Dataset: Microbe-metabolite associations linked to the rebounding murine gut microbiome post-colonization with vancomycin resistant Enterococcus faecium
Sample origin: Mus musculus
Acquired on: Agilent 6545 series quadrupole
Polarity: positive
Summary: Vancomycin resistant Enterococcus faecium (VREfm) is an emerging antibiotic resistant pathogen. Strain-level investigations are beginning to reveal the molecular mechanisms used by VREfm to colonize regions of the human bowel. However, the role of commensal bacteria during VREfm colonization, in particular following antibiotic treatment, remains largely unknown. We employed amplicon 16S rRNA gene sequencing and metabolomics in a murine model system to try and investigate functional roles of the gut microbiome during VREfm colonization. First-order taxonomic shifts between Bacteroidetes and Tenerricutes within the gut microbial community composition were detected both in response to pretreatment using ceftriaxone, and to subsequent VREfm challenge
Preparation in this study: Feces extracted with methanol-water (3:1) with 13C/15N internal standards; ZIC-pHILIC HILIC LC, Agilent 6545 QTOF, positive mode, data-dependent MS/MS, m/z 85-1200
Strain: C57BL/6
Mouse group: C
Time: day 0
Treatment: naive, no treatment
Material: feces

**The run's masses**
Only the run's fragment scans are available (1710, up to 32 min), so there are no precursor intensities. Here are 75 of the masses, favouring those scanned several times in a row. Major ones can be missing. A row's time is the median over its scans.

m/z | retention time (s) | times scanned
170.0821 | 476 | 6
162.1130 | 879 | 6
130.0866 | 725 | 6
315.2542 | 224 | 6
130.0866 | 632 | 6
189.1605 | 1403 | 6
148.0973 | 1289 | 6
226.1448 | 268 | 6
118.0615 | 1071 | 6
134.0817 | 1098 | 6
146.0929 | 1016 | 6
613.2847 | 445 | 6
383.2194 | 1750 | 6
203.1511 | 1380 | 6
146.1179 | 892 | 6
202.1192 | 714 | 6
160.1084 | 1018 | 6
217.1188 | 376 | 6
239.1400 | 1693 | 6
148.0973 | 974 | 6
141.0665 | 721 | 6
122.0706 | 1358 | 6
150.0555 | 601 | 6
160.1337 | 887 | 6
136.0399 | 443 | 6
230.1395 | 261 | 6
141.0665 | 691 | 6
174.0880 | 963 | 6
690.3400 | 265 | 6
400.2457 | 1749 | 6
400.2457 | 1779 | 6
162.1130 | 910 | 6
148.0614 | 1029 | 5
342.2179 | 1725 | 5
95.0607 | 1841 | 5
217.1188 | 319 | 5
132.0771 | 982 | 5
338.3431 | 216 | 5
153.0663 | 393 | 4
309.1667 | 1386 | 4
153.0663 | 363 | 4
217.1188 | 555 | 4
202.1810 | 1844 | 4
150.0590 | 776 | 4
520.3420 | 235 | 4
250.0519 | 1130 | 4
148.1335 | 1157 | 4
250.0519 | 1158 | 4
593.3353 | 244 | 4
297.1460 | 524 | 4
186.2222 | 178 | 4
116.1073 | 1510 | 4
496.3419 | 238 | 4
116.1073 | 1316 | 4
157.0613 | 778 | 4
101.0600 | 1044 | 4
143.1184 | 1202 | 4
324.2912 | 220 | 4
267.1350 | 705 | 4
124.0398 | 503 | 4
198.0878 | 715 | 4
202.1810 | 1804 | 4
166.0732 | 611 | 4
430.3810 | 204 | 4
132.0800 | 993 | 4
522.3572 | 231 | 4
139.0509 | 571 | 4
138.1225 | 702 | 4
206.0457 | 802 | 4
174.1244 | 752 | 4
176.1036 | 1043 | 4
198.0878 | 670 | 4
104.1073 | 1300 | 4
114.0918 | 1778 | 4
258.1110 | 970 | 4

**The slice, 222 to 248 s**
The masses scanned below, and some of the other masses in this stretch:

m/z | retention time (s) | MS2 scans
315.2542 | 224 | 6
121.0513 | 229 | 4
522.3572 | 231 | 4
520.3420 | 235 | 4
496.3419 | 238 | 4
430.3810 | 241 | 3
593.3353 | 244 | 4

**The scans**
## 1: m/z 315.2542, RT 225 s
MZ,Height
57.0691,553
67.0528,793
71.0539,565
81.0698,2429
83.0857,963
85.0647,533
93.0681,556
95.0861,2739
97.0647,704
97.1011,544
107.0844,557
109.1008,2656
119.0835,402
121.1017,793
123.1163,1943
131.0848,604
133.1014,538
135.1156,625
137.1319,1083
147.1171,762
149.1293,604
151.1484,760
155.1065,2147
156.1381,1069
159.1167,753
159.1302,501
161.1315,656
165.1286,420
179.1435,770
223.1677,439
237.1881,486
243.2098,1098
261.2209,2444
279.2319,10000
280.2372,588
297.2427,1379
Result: The ion is C18H35O4+. Estimated probability 1.00.
Peak assignments:
- m/z 57.0691 C4H9+
- m/z 81.0698 C6H9+
- m/z 83.0857 C6H11+
- m/z 85.0647 C5H9O+
- m/z 95.0861 C7H11+
- m/z 97.0647 C6H9O+
- m/z 97.1011 C7H13+
- m/z 107.0844 C8H11+
- m/z 109.1008 C8H13+
- m/z 121.1017 C9H13+
- m/z 123.1163 C9H15+
- m/z 131.0848 C10H11+
- m/z 133.1014 C10H13+
- m/z 135.1156 C10H15+
- m/z 137.1319 C10H17+
- m/z 147.1171 C11H15+
- m/z 151.1484 C11H19+
- m/z 155.1065 C9H15O2+
- m/z 159.1167 C12H15+
- m/z 161.1315 C12H17+
- m/z 243.2098 C18H27+
- m/z 261.2209 C18H29O+
- m/z 279.2319 C18H31O2+
- m/z 297.2427 C18H33O3+

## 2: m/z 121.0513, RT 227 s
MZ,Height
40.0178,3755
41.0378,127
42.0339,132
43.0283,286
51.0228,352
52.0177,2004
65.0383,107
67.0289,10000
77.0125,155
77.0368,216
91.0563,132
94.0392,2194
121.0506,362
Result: Level 2: Purine | C5H4N4 | [M+H]+ | c1ncc2nc[nH]c2n1 No standard was run, so an isomer is possible. (Organoheterocyclic compounds / Imidazopyrimidines).
Peak assignments:
- m/z 40.0178 C2H2N+
- m/z 52.0177 C3H2N+
- m/z 67.0289 C3H3N2+
- m/z 94.0392 C4H4N3+
- m/z 121.0506 C5H5N4+ (precursor)

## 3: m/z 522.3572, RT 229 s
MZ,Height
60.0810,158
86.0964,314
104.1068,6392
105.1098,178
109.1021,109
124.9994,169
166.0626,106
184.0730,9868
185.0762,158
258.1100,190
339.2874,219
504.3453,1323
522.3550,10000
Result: lysophosphatidylcholine; LPC 18:1; C26H52NO7P; [M+H]+. The chain is known only by its carbons and double bonds.
Peak assignments:
- m/z 104.1068 C5H14NO+
- m/z 184.0730 C5H15NO4P+
- m/z 504.3453 C26H51NO6P+
- m/z 522.3550 C26H53NO7P+ (precursor)

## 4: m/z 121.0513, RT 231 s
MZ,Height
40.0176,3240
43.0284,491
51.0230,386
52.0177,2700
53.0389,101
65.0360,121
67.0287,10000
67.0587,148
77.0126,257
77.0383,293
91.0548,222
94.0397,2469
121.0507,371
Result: Purine, C5H4N4, [M+H]+, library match (level 2). SMILES c1ncc2nc[nH]c2n1. Compound class: Organoheterocyclic compounds > Imidazopyrimidines.
Peak assignments:
- m/z 40.0176 C2H2N+
- m/z 52.0177 C3H2N+
- m/z 67.0287 C3H3N2+
- m/z 94.0397 C4H4N3+
- m/z 121.0507 C5H5N4+ (precursor)

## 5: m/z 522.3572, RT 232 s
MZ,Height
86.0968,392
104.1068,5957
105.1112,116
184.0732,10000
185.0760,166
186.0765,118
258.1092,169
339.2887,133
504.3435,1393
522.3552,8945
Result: Fragments are those of a lysophosphatidylcholine. Mass fits LPC 18:1, C26H52NO7P, as [M+H]+.
Peak assignments:
- m/z 104.1068 C5H14NO+
- m/z 184.0732 C5H15NO4P+
- m/z 504.3435 C26H51NO6P+
- m/z 522.3552 C26H53NO7P+ (precursor)

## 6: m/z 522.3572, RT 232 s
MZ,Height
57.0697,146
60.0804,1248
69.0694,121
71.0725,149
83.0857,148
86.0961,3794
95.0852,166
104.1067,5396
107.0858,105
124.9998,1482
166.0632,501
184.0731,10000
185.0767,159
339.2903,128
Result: [M+H]+ of LPC 18:1, C26H52NO7P (rule-based lipid annotation). The chain is known only by its carbons and double bonds.
Peak assignments:
- m/z 60.0804 C3H10N+
- m/z 86.0961 C5H12N+
- m/z 104.1067 C5H14NO+
- m/z 124.9998 C2H6O4P+
- m/z 166.0632 C5H13NO3P+
- m/z 184.0731 C5H15NO4P+

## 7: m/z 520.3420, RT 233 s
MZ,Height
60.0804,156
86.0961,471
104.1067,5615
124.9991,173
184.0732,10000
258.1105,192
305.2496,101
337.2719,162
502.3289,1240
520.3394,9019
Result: lysophosphatidylcholine; LPC 18:2; C26H50NO7P; [M+H]+.
Peak assignments:
- m/z 86.0961 C5H12N+
- m/z 104.1067 C5H14NO+
- m/z 184.0732 C5H15NO4P+
- m/z 502.3289 C26H49NO6P+
- m/z 520.3394 C26H51NO7P+ (precursor)

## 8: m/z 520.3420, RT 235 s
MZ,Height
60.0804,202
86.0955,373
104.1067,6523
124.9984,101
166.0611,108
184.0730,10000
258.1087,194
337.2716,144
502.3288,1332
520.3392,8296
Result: Level 3: LPC 18:2 | C26H50NO7P | [M+H]+.
Peak assignments:
- m/z 104.1067 C5H14NO+
- m/z 184.0730 C5H15NO4P+
- m/z 502.3288 C26H49NO6P+
- m/z 520.3392 C26H51NO7P+ (precursor)

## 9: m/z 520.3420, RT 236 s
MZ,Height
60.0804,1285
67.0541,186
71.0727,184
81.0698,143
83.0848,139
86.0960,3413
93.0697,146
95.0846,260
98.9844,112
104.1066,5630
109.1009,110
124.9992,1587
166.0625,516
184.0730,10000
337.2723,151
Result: Level 3: LPC 18:2 | C26H50NO7P | [M+H]+. Double-bond position and branching are not determined.
Peak assignments:
- m/z 60.0804 C3H10N+
- m/z 86.0960 C5H12N+
- m/z 104.1066 C5H14NO+
- m/z 124.9992 C2H6O4P+
- m/z 166.0625 C5H13NO3P+
- m/z 184.0730 C5H15NO4P+

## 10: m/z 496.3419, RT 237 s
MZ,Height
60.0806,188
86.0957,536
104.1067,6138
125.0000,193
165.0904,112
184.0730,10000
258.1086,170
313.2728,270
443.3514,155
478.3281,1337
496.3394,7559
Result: [M+H]+ of LPC 16:0, C24H50NO7P (rule-based lipid annotation). The spectrum gives chain length, not branching or attachment site.
Peak assignments:
- m/z 86.0957 C5H12N+
- m/z 104.1067 C5H14NO+
- m/z 184.0730 C5H15NO4P+
- m/z 478.3281 C24H49NO6P+
- m/z 496.3394 C24H51NO7P+ (precursor)

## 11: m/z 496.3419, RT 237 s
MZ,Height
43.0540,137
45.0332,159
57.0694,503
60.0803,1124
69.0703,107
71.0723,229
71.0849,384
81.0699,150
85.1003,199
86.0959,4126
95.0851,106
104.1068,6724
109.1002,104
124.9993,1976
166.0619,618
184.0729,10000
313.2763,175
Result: [M+H]+ of LPC 16:0, C24H50NO7P (rule-based lipid annotation). Branching and the place of the chain on the backbone are not determined.
Peak assignments:
- m/z 57.0694 C4H9+
- m/z 60.0803 C3H10N+
- m/z 86.0959 C5H12N+
- m/z 104.1068 C5H14NO+
- m/z 124.9993 C2H6O4P+
- m/z 166.0619 C5H13NO3P+
- m/z 184.0729 C5H15NO4P+

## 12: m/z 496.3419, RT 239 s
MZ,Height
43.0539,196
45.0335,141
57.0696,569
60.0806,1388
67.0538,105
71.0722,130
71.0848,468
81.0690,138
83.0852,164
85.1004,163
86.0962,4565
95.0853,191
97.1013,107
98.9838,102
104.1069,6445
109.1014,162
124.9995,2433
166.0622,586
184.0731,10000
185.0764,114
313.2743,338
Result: Level 3: LPC 16:0 | C24H50NO7P | [M+H]+.
Peak assignments:
- m/z 57.0696 C4H9+
- m/z 60.0806 C3H10N+
- m/z 71.0848 C5H11+
- m/z 86.0962 C5H12N+
- m/z 104.1069 C5H14NO+
- m/z 124.9995 C2H6O4P+
- m/z 166.0622 C5H13NO3P+
- m/z 184.0731 C5H15NO4P+

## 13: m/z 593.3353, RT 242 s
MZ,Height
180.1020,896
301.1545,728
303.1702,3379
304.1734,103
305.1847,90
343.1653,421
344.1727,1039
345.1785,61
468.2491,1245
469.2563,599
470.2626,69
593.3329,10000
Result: Likely formula C33H44N4O6 ([M+H]+, ion C33H45N4O6+). Estimated probability 0.94. Likely class: Tetrapyrroles and derivatives.
Possible structures for C33H44N4O6 [M+H]+ (probability):
- 0.62 Urobilinogen, CCC1=C(C)C(Cc2[nH]c(Cc3[nH]c(CC4NC(=O)C(C)=C4CC)c(C)c3CCC(=O)O)c(CCC(=O)O)c2C)NC1=O
- 0.06 CCC1=C(C)C(Cc2[nH]c(Cc3[nH]c(CC4NC(=O)C(CC)=C4C)c(C)c3CCC(=O)O)c(CCC(=O)O)c2C)NC1=O
- 0.32 other
Peak assignments:
- m/z 180.1020 C10H14NO2+
- m/z 301.1545 C17H21N2O3+
- m/z 303.1702 C17H23N2O3+
- m/z 343.1653 C19H23N2O4+
- m/z 344.1727 C19H24N2O4+•
- m/z 468.2491 C26H34N3O5+
- m/z 593.3329 C33H45N4O6+ (precursor)

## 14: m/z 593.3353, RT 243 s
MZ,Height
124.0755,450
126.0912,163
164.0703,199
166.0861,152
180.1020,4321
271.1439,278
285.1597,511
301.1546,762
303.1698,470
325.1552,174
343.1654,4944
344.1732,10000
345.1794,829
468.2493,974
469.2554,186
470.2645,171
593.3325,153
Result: Likely formula C33H44N4O6 ([M+H]+, ion C33H45N4O6+). Estimated probability 0.99. Likely class: Tetrapyrroles and derivatives.
Possible structures for C33H44N4O6 [M+H]+ (probability):
- 0.56 Urobilinogen, CCC1=C(C)C(Cc2[nH]c(Cc3[nH]c(CC4NC(=O)C(C)=C4CC)c(C)c3CCC(=O)O)c(CCC(=O)O)c2C)NC1=O
- 0.05 CCC=C(C)C(Cc1[nH]c(C=C2N=C(CC3NC(=O)C(C)=C3CC)C(C)=C2CCC(=O)O)c(CCC(=O)O)c1C)NC=O
- 0.39 other
Peak assignments:
- m/z 124.0755 C7H10NO+
- m/z 180.1020 C10H14NO2+
- m/z 285.1597 C17H21N2O2+
- m/z 301.1546 C17H21N2O3+
- m/z 303.1698 C17H23N2O3+
- m/z 343.1654 C19H23N2O4+
- m/z 344.1732 C19H24N2O4+•
- m/z 468.2493 C26H34N3O5+
- m/z 593.3325 C33H45N4O6+ (precursor)

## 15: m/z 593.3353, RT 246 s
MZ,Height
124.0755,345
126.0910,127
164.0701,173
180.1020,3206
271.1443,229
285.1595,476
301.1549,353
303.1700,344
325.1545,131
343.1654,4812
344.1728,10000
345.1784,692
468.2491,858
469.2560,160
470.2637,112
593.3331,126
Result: Likely formula C33H44N4O6 ([M+H]+, ion C33H45N4O6+). Estimated probability 0.99. Likely class: Tetrapyrroles and derivatives.
Possible structures for C33H44N4O6 [M+H]+ (probability):
- 0.56 Urobilinogen, CCC1=C(C)C(Cc2[nH]c(Cc3[nH]c(CC4NC(=O)C(C)=C4CC)c(C)c3CCC(=O)O)c(CCC(=O)O)c2C)NC1=O
- 0.05 CCC=C(C)C(Cc1[nH]c(C=C2N=C(CC3NC(=O)C(C)=C3CC)C(C)=C2CCC(=O)O)c(CCC(=O)O)c1C)NC=O
- 0.39 other
Peak assignments:
- m/z 180.1020 C10H14NO2+
- m/z 285.1595 C17H21N2O2+
- m/z 343.1654 C19H23N2O4+
- m/z 344.1728 C19H24N2O4+•
- m/z 468.2491 C26H34N3O5+
- m/z 593.3331 C33H45N4O6+ (precursor)

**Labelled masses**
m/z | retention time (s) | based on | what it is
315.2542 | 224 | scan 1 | C18H35O4+
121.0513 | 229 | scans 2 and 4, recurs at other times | putatively Purine, C5H4N4 [M+H]+ (perhaps background, or a peak's tail)
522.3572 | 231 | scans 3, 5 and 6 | LPC 18:1, C26H52NO7P [M+H]+
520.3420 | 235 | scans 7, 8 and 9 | LPC 18:2, C26H50NO7P [M+H]+
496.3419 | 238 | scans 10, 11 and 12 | LPC 16:0, C24H50NO7P [M+H]+
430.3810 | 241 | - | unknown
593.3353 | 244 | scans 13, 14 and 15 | probably C33H44N4O6 [M+H]+